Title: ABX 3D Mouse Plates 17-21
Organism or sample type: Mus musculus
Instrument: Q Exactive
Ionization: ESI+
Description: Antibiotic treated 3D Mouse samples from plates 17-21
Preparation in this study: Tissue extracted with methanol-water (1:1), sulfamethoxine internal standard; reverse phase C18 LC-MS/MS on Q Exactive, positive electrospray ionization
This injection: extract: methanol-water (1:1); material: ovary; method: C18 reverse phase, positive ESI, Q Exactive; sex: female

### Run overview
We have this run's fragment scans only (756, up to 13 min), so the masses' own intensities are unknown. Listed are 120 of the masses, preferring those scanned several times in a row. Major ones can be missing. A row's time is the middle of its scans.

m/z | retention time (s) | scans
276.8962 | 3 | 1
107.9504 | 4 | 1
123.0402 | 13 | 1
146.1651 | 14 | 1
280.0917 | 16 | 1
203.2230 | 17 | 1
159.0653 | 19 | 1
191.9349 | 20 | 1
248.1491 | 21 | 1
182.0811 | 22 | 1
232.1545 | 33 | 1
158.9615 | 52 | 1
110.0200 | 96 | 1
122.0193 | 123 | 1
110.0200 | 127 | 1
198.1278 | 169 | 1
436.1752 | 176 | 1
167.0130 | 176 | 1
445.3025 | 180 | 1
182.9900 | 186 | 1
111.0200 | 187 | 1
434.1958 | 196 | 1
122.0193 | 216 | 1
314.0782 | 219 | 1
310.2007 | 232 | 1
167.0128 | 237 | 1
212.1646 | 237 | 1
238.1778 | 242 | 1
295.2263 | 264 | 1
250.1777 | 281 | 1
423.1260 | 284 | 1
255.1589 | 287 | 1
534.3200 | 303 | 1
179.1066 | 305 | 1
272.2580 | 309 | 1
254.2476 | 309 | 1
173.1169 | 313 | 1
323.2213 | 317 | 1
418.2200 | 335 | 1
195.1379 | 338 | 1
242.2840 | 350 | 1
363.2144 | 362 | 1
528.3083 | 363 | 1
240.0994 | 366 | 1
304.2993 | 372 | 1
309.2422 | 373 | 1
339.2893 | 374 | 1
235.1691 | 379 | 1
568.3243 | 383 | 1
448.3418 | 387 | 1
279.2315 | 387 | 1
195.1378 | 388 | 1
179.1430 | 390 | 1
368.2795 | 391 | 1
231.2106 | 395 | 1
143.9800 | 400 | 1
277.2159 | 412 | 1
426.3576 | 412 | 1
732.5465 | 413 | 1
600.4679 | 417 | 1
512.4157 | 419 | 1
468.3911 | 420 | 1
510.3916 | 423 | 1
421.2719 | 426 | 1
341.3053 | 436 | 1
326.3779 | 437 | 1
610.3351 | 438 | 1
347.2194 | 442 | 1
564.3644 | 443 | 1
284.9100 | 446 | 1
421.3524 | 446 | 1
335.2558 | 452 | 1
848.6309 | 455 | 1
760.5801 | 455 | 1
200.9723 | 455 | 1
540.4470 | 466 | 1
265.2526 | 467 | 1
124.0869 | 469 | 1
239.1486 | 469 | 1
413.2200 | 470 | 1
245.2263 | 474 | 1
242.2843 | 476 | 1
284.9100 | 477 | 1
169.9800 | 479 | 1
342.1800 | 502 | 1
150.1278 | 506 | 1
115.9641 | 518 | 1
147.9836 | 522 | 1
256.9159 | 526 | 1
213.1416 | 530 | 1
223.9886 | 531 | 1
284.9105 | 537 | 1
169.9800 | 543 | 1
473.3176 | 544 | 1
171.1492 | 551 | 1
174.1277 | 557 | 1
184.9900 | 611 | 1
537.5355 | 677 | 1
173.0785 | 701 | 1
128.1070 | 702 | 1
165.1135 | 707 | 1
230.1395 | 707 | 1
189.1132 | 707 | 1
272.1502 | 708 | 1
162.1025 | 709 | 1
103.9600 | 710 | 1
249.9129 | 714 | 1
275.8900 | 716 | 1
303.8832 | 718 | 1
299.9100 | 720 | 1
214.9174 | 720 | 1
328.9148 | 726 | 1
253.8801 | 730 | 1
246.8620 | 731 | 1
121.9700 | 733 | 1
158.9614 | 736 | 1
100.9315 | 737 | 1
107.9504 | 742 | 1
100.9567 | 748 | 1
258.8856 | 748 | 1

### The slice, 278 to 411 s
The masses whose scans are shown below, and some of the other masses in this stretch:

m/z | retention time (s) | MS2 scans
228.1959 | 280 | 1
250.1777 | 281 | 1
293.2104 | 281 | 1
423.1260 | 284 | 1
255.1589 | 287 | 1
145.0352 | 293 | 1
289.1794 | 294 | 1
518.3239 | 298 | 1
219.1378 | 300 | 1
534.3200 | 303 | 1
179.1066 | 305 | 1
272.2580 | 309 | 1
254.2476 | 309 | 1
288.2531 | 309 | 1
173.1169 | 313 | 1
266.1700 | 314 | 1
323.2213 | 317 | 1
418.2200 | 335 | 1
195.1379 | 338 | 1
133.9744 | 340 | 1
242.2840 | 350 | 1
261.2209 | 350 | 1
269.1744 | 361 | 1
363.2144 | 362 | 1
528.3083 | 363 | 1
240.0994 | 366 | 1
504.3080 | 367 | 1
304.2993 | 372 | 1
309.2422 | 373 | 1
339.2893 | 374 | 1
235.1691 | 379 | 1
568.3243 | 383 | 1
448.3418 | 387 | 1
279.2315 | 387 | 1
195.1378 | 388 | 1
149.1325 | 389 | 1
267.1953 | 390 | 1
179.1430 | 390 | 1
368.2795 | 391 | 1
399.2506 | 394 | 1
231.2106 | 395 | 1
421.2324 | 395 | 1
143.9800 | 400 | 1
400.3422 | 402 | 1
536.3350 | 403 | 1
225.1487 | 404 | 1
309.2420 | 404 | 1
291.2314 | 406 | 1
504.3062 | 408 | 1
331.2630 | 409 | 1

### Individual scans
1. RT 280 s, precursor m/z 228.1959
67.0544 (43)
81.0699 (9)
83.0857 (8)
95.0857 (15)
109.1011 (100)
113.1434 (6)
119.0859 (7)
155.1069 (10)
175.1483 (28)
Composition C13H26NO2+; not identified further. Confidence 1.00.
Peaks:
- 67.0544: C5H7+ (C8H19NO2 lost)
- 81.0699: C6H9+ (C7H17NO2 lost)
- 83.0857: C6H11+ (C7H15NO2 lost)
- 95.0857: C7H11+ (C6H15NO2 lost)
- 109.1011: C8H13+ (C5H13NO2 lost)
- 119.0859: C9H11+
- 155.1069: C9H15O2+ (C4H11N lost)
- 175.1483: C13H19+ (2 H2O + NH3 lost)

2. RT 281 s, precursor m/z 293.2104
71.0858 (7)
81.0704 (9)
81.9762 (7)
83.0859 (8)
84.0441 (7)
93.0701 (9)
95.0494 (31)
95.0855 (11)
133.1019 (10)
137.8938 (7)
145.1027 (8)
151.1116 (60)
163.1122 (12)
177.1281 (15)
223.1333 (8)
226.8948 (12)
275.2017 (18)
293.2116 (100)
Composition C18H29O3+; not identified further. Confidence 1.00.
Peaks:
- 71.0858: C5H11+
- 81.0704: C6H9+
- 83.0859: C6H11+
- 93.0701: C7H9+
- 95.0494: C6H7O+ (C12H22O2 lost)
- 95.0855: C7H11+ (C11H18O3 lost)
- 133.1019: C10H13+ (C8H16O3 lost)
- 151.1116: C10H15O+ (C8H14O2 lost)
- 163.1122: C11H15O+ (C7H14O2 lost)
- 177.1281: C12H17O+ (C6H12O2 lost)
- 223.1333: C13H19O3+ (C5H10 lost)
- 293.2116: precursor

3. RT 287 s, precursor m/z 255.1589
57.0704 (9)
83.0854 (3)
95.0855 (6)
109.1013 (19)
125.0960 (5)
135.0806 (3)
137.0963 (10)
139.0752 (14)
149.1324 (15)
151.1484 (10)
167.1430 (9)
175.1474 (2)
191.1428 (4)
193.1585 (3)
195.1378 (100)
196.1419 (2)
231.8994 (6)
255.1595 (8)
C14H23O4+; most likely C14H22O4 as [M+H]+. No structure assigned. Confidence 0.91.
Peaks:
- 57.0704: C4H9+ (C10H14O4 lost)
- 95.0855: C7H11+ (C7H12O4 lost)
- 109.1013: C8H13+ (C6H10O4 lost)
- 125.0960: C8H13O+ (C6H10O3 lost)
- 137.0963: C9H13O+ (C5H10O3 lost)
- 139.0752: C8H11O2+ (C6H12O2 lost)
- 149.1324: C11H17+ (C3H6O4 lost)
- 151.1484: C11H19+ (C3H4O4 lost)
- 167.1430: C11H19O+ (C3H4O3 lost)
- 191.1428: C13H19O+ (CH2O2 + H2O lost)
- 195.1378: C12H19O2+ (C2H4O2 lost)
- 255.1595: precursor

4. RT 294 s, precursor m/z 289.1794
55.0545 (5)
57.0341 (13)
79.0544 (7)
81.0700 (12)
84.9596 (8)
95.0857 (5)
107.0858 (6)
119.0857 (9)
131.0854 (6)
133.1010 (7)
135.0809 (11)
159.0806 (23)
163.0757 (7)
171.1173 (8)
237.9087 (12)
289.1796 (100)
Composition C18H25O3+; not identified further. Confidence 0.99.
Chance of each structure for C18H24O3 [M+H]+:
- Hynapene B, CC1=C(C=CC=CC(=O)O)C2C(C)CC(C)CC2CC1=O: 0.07
- CC1=CC2(O)C(=CC1=O)C13CCCC(C)(C)C1CC2OC3: 0.03
- other: 0.90
Peaks:
- 55.0545: C4H7+
- 57.0341: C3H5O+
- 79.0544: C6H7+
- 81.0700: C6H9+
- 95.0857: C7H11+ (C11H14O3 lost)
- 107.0858: C8H11+ (C10H14O3 lost)
- 119.0857: C9H11+ (C9H14O3 lost)
- 131.0854: C10H11+ (C8H14O3 lost)
- 133.1010: C10H13+ (C8H12O3 lost)
- 135.0809: C9H11O+ (C9H14O2 lost)
- 159.0806: C11H11O+ (C7H14O2 lost)
- 163.0757: C10H11O2+ (C8H14O lost)
- 171.1173: C13H15+ (C5H10O3 lost)
- 289.1796: precursor

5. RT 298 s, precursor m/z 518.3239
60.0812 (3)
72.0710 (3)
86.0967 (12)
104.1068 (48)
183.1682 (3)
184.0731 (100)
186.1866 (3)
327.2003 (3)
Fragments are those of a lysophosphatidylcholine. Mass fits LPC 18:3, C26H48NO7P, as [M+H]+.
Peaks:
- 86.0967: C5H12N+
- 104.1068: C5H14NO+
- 184.0731: C5H15NO4P+

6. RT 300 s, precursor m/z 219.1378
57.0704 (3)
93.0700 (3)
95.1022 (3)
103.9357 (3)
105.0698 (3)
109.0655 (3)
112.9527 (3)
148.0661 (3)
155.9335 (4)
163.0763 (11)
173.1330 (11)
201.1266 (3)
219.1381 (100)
Composition C14H19O2+; not identified further. Confidence 0.99.
Chance of each structure for C14H18O2 [M+H]+:
- 4-oxatetracyclo[6.6.1.01,10.02,6]pentadec-2(6)-en-5-one, O=C1OCC2=C1CC1CC3CCCCC23C1: 0.08
- 5-(4-methylpent-3-enyl)-4,7-dihydro-3H-2-benzofuran-1-one, CC(C)=CCCC1=CCC2=C(COC2=O)C1: 0.06
- other: 0.86
Peaks:
- 57.0704: C4H9+ (C10H10O2 lost)
- 93.0700: C7H9+ (C7H10O2 lost)
- 105.0698: C8H9+ (C6H10O2 lost)
- 109.0655: C7H9O+ (C7H10O lost)
- 163.0763: C10H11O2+ (C4H8 lost)
- 173.1330: C13H17+ (CH2O2 lost)
- 201.1266: C14H17O+ (H2O lost)
- 219.1381: precursor

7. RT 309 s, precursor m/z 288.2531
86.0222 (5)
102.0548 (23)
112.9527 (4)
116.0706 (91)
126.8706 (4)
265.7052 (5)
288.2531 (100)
Composition C16H34NO3+; not identified further. Confidence 0.99.
Peaks:
- 102.0548: C4H8NO2+ (C12H26O lost)
- 116.0706: C5H10NO2+ (C11H24O lost)
- 288.2531: precursor

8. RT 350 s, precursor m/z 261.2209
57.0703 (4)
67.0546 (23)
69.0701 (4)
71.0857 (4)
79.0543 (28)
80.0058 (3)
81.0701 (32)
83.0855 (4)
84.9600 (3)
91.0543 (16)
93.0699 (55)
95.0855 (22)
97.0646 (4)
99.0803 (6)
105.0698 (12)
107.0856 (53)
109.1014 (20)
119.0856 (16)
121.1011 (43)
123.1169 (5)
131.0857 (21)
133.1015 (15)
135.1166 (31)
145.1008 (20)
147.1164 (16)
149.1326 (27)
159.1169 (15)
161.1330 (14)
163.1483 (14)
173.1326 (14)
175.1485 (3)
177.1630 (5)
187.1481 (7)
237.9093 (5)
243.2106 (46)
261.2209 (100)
Tentatively the lipid FA 18:3 (C18H30O2, [M+H-H2O]+). Confidence 0.54.
Peaks:
- 57.0703: C4H9+
- 67.0546: C5H7+ (C13H22O lost)
- 69.0701: C5H9+ (C13H20O lost)
- 71.0857: C5H11+ (C13H18O lost)
- 79.0543: C6H7+ (C12H22O lost)
- 81.0701: C6H9+ (C12H20O lost)
- 83.0855: C6H11+ (C12H18O lost)
- 91.0543: C7H7+ (C11H22O lost)
- 93.0699: C7H9+ (C11H20O lost)
- 95.0855: C7H11+ (C11H18O lost)
- 97.0646: C6H9O+ (C12H20 lost)
- 99.0803: C6H11O+ (C12H18 lost)
- 105.0698: C8H9+ (C10H20O lost)
- 107.0856: C8H11+ (C10H18O lost)
- 109.1014: C8H13+ (C10H16O lost)
- 119.0856: C9H11+ (C9H18O lost)
- 121.1011: C9H13+ (C9H16O lost)
- 123.1169: C9H15+ (C9H14O lost)
- 131.0857: C10H11+ (C8H18O lost)
- 133.1015: C10H13+ (C8H16O lost)
- 135.1166: C10H15+ (C8H14O lost)
- 145.1008: C11H13+ (C7H16O lost)
- 147.1164: C11H15+ (C7H14O lost)
- 149.1326: C11H17+ (C7H12O lost)
- 159.1169: C12H15+ (C6H14O lost)
- 161.1330: C12H17+ (C6H12O lost)
- 163.1483: C12H19+ (C6H10O lost)
- 173.1326: C13H17+ (C5H12O lost)
- 175.1485: C13H19+ (C5H10O lost)
- 177.1630: C13H21+ (C5H8O lost)
- 187.1481: C14H19+ (C4H10O lost)
- 243.2106: C18H27+ (H2O lost)
- 261.2209: precursor

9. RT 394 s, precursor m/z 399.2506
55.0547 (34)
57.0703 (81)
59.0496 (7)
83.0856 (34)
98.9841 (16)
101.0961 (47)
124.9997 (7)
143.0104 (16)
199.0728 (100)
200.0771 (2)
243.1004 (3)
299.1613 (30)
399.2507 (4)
C18H39O7P, seen as [M+H]+; assigned to Tri(butoxyethyl)phosphate, CCCCOCCOP(=O)(OCCOCCCC)OCCOCCCC. Confidence 0.97.
Chance of each structure for C18H39O7P [M+H]+:
- Tri(butoxyethyl)phosphate, CCCCOCCOP(=O)(OCCOCCCC)OCCOCCCC: 0.97
- other: 0.03
Peaks:
- 55.0547: C4H7+
- 57.0703: C4H9+ from *CCCC
- 59.0496: C3H7O+
- 83.0856: C6H11+
- 98.9841: H4O4P+
- 101.0961: C6H13O+ from *CCOCCCC
- 124.9997: C2H6O4P+
- 143.0104: C2H8O5P+
- 199.0728: C6H16O5P+
- 299.1613: C12H28O6P+ from *OP(=O)(OCCOCCCC)OCCOCCCC
- 399.2507: precursor

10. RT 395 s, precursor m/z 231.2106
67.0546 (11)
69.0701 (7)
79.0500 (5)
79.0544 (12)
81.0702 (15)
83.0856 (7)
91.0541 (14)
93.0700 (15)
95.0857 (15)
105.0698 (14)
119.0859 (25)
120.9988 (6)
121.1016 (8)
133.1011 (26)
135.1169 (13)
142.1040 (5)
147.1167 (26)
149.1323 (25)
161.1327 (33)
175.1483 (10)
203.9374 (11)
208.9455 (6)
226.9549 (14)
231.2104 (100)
Composition C17H27+; not identified further. Confidence 1.00.
Peaks:
- 67.0546: C5H7+ (C12H20 lost)
- 69.0701: C5H9+ (C12H18 lost)
- 79.0544: C6H7+ (C11H20 lost)
- 81.0702: C6H9+ (C11H18 lost)
- 83.0856: C6H11+ (C11H16 lost)
- 91.0541: C7H7+ (C10H20 lost)
- 93.0700: C7H9+ (C10H18 lost)
- 95.0857: C7H11+ (C10H16 lost)
- 105.0698: C8H9+ (C9H18 lost)
- 119.0859: C9H11+ (C8H16 lost)
- 121.1016: C9H13+ (C8H14 lost)
- 133.1011: C10H13+ (C7H14 lost)
- 135.1169: C10H15+ (C7H12 lost)
- 147.1167: C11H15+ (C6H12 lost)
- 149.1323: C11H17+ (C6H10 lost)
- 161.1327: C12H17+ (C5H10 lost)
- 175.1483: C13H19+ (C4H8 lost)
- 231.2104: precursor

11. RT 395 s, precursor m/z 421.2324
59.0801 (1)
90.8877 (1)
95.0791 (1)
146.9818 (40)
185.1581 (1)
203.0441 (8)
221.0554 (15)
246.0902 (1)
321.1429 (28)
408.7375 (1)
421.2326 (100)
Elutes with scan 9, and together they fit one molecule, C18H39O7P, as [M+H]+ there and [M+Na]+ here. So this ion is probably C18H39NaO7P+.
Chance of each structure for C18H39O7P [M+Na]+:
- Tri(butoxyethyl)phosphate, CCCCOCCOP(=O)(OCCOCCCC)OCCOCCCC: 0.17
- other: 0.83
Peaks:
- 146.9818: C2H5NaO4P+
- 203.0441: C6H13NaO4P+
- 221.0554: C6H15NaO5P+
- 321.1429: C12H27NaO6P+ (C6H12O lost)
- 421.2326: precursor

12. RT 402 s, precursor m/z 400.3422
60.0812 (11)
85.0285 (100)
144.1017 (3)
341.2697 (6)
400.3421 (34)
Composition C23H46NO4+; not identified further. Confidence 1.00.
Peaks:
- 60.0812: C3H10N+
- 85.0285: C4H5O2+
- 341.2697: C20H37O4+ (C3H9N lost)
- 400.3421: precursor

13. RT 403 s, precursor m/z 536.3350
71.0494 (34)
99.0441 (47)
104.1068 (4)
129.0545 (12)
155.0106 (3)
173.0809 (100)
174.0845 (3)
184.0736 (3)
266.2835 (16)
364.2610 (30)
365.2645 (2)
Composition C26H51NO8P+; not identified further. Confidence 0.98.
Peaks:
- 71.0494: C4H7O+
- 99.0441: C5H7O2+
- 129.0545: C6H9O3+
- 173.0809: C8H13O4+
- 266.2835: C18H36N+
- 364.2610: C18H39NO4P+ (C8H12O4 lost)

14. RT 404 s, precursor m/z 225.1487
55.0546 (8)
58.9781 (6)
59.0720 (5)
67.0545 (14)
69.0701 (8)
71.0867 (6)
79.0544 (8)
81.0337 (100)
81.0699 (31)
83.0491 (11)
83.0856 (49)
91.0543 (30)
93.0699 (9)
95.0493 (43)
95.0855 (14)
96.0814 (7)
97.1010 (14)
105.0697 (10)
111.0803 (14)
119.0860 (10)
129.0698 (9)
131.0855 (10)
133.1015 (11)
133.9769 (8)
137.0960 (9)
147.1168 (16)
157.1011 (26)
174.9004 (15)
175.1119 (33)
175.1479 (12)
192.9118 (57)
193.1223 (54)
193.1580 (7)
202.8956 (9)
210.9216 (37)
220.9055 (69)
C13H21O3+; most likely C13H20O3 as [M+H]+. No structure assigned. Confidence 0.98.
Chance of each structure for C13H20O3 [M+H]+:
- methyl 8-(furan-2-yl)octanoate, COC(=O)CCCCCCCc1ccco1: 0.44
- 1-(furan-2-yl)-6-methoxy-6-methylheptan-3-one, COC(C)(C)CCC(=O)CCc1ccco1: 0.04
- other: 0.52
Peaks:
- 55.0546: C4H7+ (C9H14O3 lost)
- 67.0545: C5H7+ (C8H14O3 lost)
- 69.0701: C5H9+ (C8H12O3 lost)
- 79.0544: C6H7+ (C7H14O3 lost)
- 81.0337: C5H5O+ (C8H16O2 lost)
- 81.0699: C6H9+ (C7H12O3 lost)
- 83.0491: C5H7O+ (C8H14O2 lost)
- 83.0856: C6H11+ (C7H10O3 lost)
- 91.0543: C7H7+ (C6H14O3 lost)
- 93.0699: C7H9+ (C6H12O3 lost)
- 95.0493: C6H7O+ (C7H14O2 lost)
- 95.0855: C7H11+ (C6H10O3 lost)
- 97.1010: C7H13+ (C6H8O3 lost)
- 105.0697: C8H9+ (C5H12O3 lost)
- 111.0803: C7H11O+ (C6H10O2 lost)
- 119.0860: C9H11+ (C4H10O3 lost)
- 129.0698: C10H9+
- 131.0855: C10H11+
- 133.1015: C10H13+ (C3H8O3 lost)
- 137.0960: C9H13O+ (C4H8O2 lost)
- 147.1168: C11H15+ (C2H6O3 lost)
- 157.1011: C12H13+
- 175.1119: C12H15O+
- 193.1223: C12H17O2+ (CH4O lost)

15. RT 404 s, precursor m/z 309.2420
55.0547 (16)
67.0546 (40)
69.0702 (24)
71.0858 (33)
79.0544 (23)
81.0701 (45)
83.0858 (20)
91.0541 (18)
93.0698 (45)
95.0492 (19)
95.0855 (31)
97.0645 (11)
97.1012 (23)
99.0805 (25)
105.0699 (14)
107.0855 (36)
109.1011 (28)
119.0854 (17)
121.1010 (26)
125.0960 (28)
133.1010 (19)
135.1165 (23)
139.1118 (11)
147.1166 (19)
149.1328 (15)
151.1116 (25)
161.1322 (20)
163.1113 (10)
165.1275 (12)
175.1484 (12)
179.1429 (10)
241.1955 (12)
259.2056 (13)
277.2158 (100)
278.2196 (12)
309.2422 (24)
Tentatively the lipid FA 18:3;O methyl ester (C19H32O3, [M+H]+). Confidence 0.63.
Peaks:
- 55.0547: C4H7+
- 67.0546: C5H7+
- 69.0702: C5H9+
- 71.0858: C5H11+
- 79.0544: C6H7+
- 81.0701: C6H9+
- 83.0858: C6H11+
- 91.0541: C7H7+
- 93.0698: C7H9+
- 95.0492: C6H7O+
- 95.0855: C7H11+
- 97.0645: C6H9O+
- 97.1012: C7H13+
- 99.0805: C6H11O+
- 105.0699: C8H9+
- 107.0855: C8H11+
- 109.1011: C8H13+
- 119.0854: C9H11+ (C10H22O3 lost)
- 121.1010: C9H13+ (C10H20O3 lost)
- 125.0960: C8H13O+ (C11H20O2 lost)
- 133.1010: C10H13+ (C9H20O3 lost)
- 135.1165: C10H15+ (C9H18O3 lost)
- 139.1118: C9H15O+ (C10H18O2 lost)
- 147.1166: C11H15+ (C8H18O3 lost)
- 149.1328: C11H17+ (C8H16O3 lost)
- 151.1116: C10H15O+ (C9H18O2 lost)
- 161.1322: C12H17+ (C7H16O3 lost)
- 163.1113: C11H15O+ (C8H18O2 lost)
- 165.1275: C11H17O+ (C8H16O2 lost)
- 175.1484: C13H19+ (C6H14O3 lost)
- 179.1429: C12H19O+ (C7H14O2 lost)
- 241.1955: C18H25+
- 259.2056: C18H27O+
- 277.2158: C18H29O2+ (CH4O lost)
- 309.2422: precursor

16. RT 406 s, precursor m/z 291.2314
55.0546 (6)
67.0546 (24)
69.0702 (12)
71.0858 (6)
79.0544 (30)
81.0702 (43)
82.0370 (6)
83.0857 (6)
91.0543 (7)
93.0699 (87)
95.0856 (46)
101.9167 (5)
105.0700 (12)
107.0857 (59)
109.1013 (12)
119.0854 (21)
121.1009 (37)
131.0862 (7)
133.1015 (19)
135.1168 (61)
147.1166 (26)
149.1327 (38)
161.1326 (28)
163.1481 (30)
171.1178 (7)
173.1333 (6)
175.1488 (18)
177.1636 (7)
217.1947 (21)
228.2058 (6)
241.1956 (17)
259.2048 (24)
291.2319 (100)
Elutes with scan 15, and together they fit one molecule, C19H32O3, as [M+H]+ there and [M+H-H2O]+ here. That would make the ion C19H31O2+.
Peaks:
- 55.0546: C4H7+
- 67.0546: C5H7+
- 69.0702: C5H9+
- 71.0858: C5H11+
- 79.0544: C6H7+
- 81.0702: C6H9+
- 83.0857: C6H11+
- 91.0543: C7H7+
- 93.0699: C7H9+ (C12H22O2 lost)
- 95.0856: C7H11+ (C12H20O2 lost)
- 105.0700: C8H9+ (C11H22O2 lost)
- 107.0857: C8H11+ (C11H20O2 lost)
- 109.1013: C8H13+ (C11H18O2 lost)
- 119.0854: C9H11+ (C10H20O2 lost)
- 121.1009: C9H13+ (C10H18O2 lost)
- 131.0862: C10H11+ (C9H20O2 lost)
- 133.1015: C10H13+ (C9H18O2 lost)
- 135.1168: C10H15+ (C9H16O2 lost)
- 147.1166: C11H15+ (C8H16O2 lost)
- 149.1327: C11H17+ (C8H14O2 lost)
- 161.1326: C12H17+ (C7H14O2 lost)
- 163.1481: C12H19+ (C7H12O2 lost)
- 173.1333: C13H17+ (C6H14O2 lost)
- 175.1488: C13H19+ (C6H12O2 lost)
- 177.1636: C13H21+ (C6H10O2 lost)
- 217.1947: C16H25+ (C3H6O2 lost)
- 241.1956: C18H25+
- 259.2048: C18H27O+ (CH4O lost)
- 291.2319: precursor

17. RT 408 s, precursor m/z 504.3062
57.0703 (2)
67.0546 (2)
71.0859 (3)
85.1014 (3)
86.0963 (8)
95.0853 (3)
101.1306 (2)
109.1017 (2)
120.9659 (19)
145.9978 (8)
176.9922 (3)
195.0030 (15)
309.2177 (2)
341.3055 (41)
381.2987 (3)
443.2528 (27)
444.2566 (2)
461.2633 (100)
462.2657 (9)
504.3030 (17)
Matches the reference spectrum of LPE 18:0: C23H48NO7P, ion [M+Na]+.
Peaks:
- 145.9978: C2H6NNaO3P+
- 176.9922: C3H7NaO5P+
- 195.0030: C3H9NaO6P+
- 341.3055: C21H41O3+ (C2H7NNaO4P lost)
- 381.2987: C21H42NaO4+ (C2H6NO3P lost)
- 443.2528: C21H41NaO6P+ (C2H7NO lost)
- 461.2633: C21H43NaO7P+ (C2H5N lost)
- 504.3030: precursor

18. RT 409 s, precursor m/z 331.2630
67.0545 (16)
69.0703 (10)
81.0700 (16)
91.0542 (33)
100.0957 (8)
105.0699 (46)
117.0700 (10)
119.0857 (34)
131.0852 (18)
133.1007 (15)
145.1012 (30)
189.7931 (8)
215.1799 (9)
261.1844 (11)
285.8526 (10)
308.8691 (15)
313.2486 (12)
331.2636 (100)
Composition C22H35O2+; not identified further. Confidence 1.00.
Peaks:
- 67.0545: C5H7+
- 69.0703: C5H9+
- 81.0700: C6H9+
- 91.0542: C7H7+
- 105.0699: C8H9+
- 117.0700: C9H9+
- 119.0857: C9H11+
- 131.0852: C10H11+
- 133.1007: C10H13+ (C12H22O2 lost)
- 145.1012: C11H13+ (C11H22O2 lost)
- 215.1799: C16H23+ (C6H12O2 lost)
- 261.1844: C17H25O2+ (C5H10 lost)
- 331.2636: precursor

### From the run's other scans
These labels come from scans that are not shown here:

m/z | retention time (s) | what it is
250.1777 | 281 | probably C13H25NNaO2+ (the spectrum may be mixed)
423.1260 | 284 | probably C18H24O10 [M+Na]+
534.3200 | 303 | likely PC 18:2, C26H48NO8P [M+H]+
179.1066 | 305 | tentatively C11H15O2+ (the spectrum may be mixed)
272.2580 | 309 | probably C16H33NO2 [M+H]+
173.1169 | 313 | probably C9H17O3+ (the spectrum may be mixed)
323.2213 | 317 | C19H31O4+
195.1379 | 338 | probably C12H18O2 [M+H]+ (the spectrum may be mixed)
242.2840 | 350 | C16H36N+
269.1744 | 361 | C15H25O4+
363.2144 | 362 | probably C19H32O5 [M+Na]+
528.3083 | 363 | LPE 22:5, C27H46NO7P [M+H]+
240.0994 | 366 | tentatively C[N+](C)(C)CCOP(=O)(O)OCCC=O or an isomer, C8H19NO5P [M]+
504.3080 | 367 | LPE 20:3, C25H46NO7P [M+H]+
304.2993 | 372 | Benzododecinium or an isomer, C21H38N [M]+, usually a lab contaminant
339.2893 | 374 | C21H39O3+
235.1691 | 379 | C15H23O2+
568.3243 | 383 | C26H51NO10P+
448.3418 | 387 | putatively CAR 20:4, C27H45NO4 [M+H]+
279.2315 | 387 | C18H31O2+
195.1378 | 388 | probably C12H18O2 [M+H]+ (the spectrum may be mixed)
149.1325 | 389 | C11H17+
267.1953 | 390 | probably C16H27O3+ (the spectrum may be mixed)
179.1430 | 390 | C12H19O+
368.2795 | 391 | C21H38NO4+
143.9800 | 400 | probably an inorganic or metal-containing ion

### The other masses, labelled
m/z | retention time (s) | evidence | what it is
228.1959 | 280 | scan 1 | C13H26NO2+
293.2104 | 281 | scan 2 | C18H29O3+
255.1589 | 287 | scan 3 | probably C14H22O4 [M+H]+
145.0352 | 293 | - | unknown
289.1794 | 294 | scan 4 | C18H25O3+
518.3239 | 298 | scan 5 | LPC 18:3, C26H48NO7P [M+H]+
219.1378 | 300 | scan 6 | C14H19O2+
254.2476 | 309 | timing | probably [M+H-H2O]+ of the molecule that gives 272.2580 (C16H33NO2)
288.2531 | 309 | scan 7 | C16H34NO3+
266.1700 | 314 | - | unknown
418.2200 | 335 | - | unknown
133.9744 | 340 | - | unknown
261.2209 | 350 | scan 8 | tentatively FA 18:3, C18H30O2 [M+H-H2O]+
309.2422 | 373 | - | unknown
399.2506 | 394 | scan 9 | Tri(butoxyethyl)phosphate, C18H39O7P [M+H]+, usually a lab contaminant
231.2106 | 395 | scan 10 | C17H27+
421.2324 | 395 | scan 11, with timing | probably [M+Na]+ of the molecule that gives 399.2506 (Tri(butoxyethyl)phosphate), usually a lab contaminant
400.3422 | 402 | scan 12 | C23H46NO4+
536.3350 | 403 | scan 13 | C26H51NO8P+
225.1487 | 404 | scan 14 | probably C13H20O3 [M+H]+
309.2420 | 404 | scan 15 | tentatively FA 18:3;O methyl ester, C19H32O3 [M+H]+
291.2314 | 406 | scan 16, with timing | probably [M+H-H2O]+ of the molecule that gives 309.2420 (tentatively FA 18:3;O methyl ester)
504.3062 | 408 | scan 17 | putatively LPE 18:0, C23H48NO7P [M+Na]+
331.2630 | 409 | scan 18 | C22H35O2+

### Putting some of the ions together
- At 309 s, 2 masses probably come from one molecule, C16H33NO2: 272.2580 [M+H]+ and 254.2476 [M+H-H2O]+.
- At 394 s, 2 masses probably come from one molecule, Tri(butoxyethyl)phosphate (C18H39O7P), usually a lab contaminant: 399.2506 [M+H]+ and 421.2324 [M+Na]+.
- At 404 s, 2 masses probably come from one molecule, tentatively FA 18:3;O methyl ester (C19H32O3): 309.2420 [M+H]+ and 291.2314 [M+H-H2O]+.